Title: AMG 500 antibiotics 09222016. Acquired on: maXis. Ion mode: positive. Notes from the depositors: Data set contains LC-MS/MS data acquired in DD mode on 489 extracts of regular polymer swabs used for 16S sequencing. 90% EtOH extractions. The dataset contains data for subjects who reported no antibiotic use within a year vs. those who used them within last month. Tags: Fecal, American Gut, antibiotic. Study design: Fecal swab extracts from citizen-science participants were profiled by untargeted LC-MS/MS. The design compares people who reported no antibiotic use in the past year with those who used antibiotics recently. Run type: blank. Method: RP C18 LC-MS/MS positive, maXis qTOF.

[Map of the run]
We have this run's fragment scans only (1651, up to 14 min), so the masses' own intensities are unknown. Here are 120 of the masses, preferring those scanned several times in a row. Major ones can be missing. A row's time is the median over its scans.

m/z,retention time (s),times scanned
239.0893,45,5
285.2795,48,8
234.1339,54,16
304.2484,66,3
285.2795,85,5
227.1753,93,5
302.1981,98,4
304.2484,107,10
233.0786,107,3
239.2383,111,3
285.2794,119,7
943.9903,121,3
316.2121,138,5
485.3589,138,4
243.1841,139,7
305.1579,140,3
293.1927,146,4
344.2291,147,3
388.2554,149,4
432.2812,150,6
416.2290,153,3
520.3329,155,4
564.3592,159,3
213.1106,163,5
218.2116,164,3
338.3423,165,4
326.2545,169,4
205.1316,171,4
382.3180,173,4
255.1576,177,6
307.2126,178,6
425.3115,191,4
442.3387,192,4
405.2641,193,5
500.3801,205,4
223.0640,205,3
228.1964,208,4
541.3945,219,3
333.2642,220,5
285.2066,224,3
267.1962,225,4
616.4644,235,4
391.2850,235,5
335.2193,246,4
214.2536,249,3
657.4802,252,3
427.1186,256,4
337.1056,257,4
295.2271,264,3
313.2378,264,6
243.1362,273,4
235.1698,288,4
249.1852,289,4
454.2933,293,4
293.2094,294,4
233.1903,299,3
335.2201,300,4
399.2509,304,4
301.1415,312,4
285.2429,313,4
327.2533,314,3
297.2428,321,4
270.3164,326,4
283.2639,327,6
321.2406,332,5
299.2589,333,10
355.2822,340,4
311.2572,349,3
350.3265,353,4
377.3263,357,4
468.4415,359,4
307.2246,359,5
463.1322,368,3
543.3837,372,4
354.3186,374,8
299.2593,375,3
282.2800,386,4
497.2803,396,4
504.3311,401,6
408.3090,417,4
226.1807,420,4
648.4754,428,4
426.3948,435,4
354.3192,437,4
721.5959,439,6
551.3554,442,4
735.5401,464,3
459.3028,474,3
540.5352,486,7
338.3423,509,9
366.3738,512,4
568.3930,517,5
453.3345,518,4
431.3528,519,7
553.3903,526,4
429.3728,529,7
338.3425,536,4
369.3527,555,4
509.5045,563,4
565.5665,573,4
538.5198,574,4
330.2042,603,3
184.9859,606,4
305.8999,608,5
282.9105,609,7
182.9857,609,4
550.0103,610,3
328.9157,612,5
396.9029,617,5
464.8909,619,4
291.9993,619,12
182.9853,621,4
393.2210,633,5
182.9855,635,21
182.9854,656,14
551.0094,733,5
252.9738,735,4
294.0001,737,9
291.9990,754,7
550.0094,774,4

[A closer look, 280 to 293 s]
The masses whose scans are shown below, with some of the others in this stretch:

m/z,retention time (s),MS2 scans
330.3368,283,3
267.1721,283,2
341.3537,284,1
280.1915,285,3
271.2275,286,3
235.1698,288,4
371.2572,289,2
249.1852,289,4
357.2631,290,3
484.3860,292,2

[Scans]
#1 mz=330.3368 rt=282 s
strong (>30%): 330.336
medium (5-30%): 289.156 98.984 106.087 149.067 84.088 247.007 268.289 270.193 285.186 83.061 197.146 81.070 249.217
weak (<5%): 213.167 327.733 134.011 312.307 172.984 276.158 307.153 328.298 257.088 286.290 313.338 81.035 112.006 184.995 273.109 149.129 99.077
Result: Best ion formula, uncertain: C20H44NO2+.

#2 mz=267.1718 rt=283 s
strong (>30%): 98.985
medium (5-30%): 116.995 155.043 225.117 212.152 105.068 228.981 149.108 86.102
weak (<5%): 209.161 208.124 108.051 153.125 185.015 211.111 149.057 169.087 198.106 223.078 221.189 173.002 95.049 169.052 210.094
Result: Tentatively Tributyl phosphate, CCCCOP(=O)(OCCCC)OCCCC (C12H27O4P, [M+H]+). Confidence 0.57. Likely class: Organic phosphoric acids and derivatives.
Chance of each structure for C12H27O4P [M+H]+: Tributyl phosphate, CCCCOP(=O)(OCCCC)OCCCC, p=0.57; Triisobutyl phosphate, CC(C)COP(=O)(OCC(C)C)OCC(C)C, p=0.07; not listed, p=0.36

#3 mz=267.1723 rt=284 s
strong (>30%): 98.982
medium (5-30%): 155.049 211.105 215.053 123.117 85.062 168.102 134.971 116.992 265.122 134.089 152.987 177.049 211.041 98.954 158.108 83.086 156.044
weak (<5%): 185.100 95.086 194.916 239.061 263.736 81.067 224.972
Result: Tentatively Tributyl phosphate, CCCCOP(=O)(OCCCC)OCCCC (C12H27O4P, [M+H]+). Much of the strong signal is not assigned to this ion.

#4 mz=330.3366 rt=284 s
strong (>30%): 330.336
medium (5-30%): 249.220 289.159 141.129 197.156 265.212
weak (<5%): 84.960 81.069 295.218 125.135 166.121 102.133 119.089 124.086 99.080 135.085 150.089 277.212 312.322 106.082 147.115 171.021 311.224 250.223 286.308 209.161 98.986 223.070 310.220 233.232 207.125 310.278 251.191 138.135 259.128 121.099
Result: Best ion formula, uncertain: C20H44NO2+.

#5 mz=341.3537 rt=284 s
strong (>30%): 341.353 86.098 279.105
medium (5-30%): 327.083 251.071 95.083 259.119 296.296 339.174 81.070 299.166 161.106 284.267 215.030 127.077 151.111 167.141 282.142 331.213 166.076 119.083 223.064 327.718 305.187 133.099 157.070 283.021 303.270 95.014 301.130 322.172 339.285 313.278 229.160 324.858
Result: Mass differences fit C2H7N to 296.296. Small ions: 81.070 C6H9+. No formula scored well. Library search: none.

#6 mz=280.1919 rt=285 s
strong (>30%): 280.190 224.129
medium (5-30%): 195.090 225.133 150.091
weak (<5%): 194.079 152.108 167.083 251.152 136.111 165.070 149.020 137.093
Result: Fragment formulas: 224.129 C12H18NO3+, 150.091 C9H12NO+. C16H26NO3+; most likely C16H25NO3 as [M+H]+. No structure assigned. Confidence 0.92.

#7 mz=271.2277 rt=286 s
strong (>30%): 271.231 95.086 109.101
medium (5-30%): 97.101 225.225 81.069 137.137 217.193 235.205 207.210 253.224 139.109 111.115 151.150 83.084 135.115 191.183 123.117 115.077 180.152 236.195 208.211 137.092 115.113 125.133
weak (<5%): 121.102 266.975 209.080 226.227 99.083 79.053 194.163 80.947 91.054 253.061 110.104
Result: Mass differences fit 2 H2O to 235.205. Ranked ion formulas (unconfirmed): C16H31O3+, score 0.77. If C16H31O3+: assigned ions: 109.101 C8H13+, 97.101 C7H13+, 95.086 C7H11+. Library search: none.

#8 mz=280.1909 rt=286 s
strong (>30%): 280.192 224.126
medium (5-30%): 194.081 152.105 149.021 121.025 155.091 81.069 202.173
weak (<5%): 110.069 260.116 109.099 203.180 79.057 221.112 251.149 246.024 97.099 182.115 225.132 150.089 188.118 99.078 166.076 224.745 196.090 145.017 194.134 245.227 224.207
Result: The ion is C16H26NO3+. This scan alone may not settle the call.

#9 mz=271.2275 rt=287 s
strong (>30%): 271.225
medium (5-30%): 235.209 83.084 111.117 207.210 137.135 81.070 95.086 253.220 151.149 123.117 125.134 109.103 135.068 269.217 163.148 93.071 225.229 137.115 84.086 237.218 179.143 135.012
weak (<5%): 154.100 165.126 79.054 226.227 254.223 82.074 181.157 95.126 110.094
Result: Mass differences fit CH2O2 + H2O to 207.210. Peaks explained: 207.210 C15H27+, 151.149 C11H19+, 123.117 C9H15+, 111.117 C8H15+, 95.086 C7H11+, 81.070 C6H9+. Best ion formula, uncertain: C16H31O3+.

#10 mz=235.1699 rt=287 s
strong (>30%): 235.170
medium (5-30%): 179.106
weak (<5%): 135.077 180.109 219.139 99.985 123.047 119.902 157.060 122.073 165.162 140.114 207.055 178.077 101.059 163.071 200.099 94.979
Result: Mass differences fit C4H8 to 179.106. C15H23O2+; most likely C15H22O2 as [M+H]+. No structure assigned. This scan alone may not settle the call. Confidence 0.87.

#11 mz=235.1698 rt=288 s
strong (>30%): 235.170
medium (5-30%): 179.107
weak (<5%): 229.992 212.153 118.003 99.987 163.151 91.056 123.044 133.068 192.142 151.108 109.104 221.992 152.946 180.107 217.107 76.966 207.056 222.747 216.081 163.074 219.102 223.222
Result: Assigned product ions: 179.107 C11H15O2+, 123.044 C7H7O2+. C15H23O2+; most likely C15H22O2 as [M+H]+. No structure assigned. Confidence 0.93.

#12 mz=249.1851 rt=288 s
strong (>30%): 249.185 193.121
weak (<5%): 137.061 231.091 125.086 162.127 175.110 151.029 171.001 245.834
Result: Tentatively 3',5'-Bis(tert-butyl)-4'-hydroxyacetophenone, CC(=O)c1cc(C(C)(C)C)c(O)c(C(C)(C)C)c1 (C16H24O2, [M+H]+). This scan alone may not settle the call. Confidence 0.62.
Chance of each structure for C16H24O2 [M+H]+: 3',5'-Bis(tert-butyl)-4'-hydroxyacetophenone, CC(=O)c1cc(C(C)(C)C)c(O)c(C(C)(C)C)c1, p=0.62; not listed, p=0.38

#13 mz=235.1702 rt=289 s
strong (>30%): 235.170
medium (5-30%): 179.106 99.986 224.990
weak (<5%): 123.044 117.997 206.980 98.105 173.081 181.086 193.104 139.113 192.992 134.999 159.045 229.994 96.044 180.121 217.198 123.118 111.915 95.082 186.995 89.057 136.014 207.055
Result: Peaks explained: 179.106 C11H15O2+, 123.044 C7H7O2+. Best ion formula, uncertain: C15H23O2+.

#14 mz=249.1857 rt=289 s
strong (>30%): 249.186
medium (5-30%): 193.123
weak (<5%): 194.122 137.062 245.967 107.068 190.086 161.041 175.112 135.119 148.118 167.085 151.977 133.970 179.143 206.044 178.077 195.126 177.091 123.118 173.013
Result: Mass differences fit C4H8 to 193.123. Tentatively 3',5'-Bis(tert-butyl)-4'-hydroxyacetophenone, CC(=O)c1cc(C(C)(C)C)c(O)c(C(C)(C)C)c1 (C16H24O2, [M+H]+). This scan alone may not settle the call. Confidence 0.59.
Chance of each structure for C16H24O2 [M+H]+: 3',5'-Bis(tert-butyl)-4'-hydroxyacetophenone, CC(=O)c1cc(C(C)(C)C)c(O)c(C(C)(C)C)c1, p=0.59; not listed, p=0.41

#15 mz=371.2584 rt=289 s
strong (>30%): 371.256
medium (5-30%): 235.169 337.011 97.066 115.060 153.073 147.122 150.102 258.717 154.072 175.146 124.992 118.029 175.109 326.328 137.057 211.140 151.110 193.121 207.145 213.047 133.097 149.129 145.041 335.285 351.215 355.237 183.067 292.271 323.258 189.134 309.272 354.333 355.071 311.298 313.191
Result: Best ion formula, uncertain: C24H35O3+.

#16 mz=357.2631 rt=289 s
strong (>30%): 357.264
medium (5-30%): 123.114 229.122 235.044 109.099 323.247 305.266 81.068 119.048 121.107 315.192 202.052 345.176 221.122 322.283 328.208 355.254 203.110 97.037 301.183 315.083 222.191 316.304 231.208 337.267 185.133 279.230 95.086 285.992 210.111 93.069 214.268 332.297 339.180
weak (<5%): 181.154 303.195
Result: Small ions: 95.086 C7H11+, 93.069 C7H9+. No formula scored well. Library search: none.

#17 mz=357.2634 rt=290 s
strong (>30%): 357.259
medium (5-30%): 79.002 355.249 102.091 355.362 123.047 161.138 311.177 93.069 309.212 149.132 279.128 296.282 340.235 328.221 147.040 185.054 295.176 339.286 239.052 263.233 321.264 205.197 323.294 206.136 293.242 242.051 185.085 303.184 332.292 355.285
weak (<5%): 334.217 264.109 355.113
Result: Best ion formula, uncertain: C18H38NaO5+. Another ion of the same compound would help confirm this.

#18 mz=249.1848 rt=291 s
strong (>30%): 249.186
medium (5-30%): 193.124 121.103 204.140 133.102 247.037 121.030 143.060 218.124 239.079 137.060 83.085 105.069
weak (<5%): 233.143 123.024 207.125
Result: The ion is C16H25O2+. This scan alone may not settle the call.

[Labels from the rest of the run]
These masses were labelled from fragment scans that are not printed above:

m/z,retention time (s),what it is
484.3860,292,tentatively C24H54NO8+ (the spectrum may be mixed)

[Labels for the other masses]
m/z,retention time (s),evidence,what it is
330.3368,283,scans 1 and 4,tentatively C20H44NO2+
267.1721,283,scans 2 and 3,"tentatively Tributyl phosphate, C12H27O4P [M+H]+, usually a lab contaminant"
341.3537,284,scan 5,no label
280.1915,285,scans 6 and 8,probably C16H25NO3 [M+H]+
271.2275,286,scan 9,tentatively C16H31O3+
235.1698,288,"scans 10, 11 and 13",probably C15H22O2 [M+H]+
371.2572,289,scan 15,tentatively C24H35O3+
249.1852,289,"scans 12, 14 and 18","tentatively 3',5'-Bis(tert-butyl)-4'-hydroxyacetophenone, C16H24O2 [M+H]+, usually a lab contaminant"
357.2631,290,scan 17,tentatively C18H38NaO5+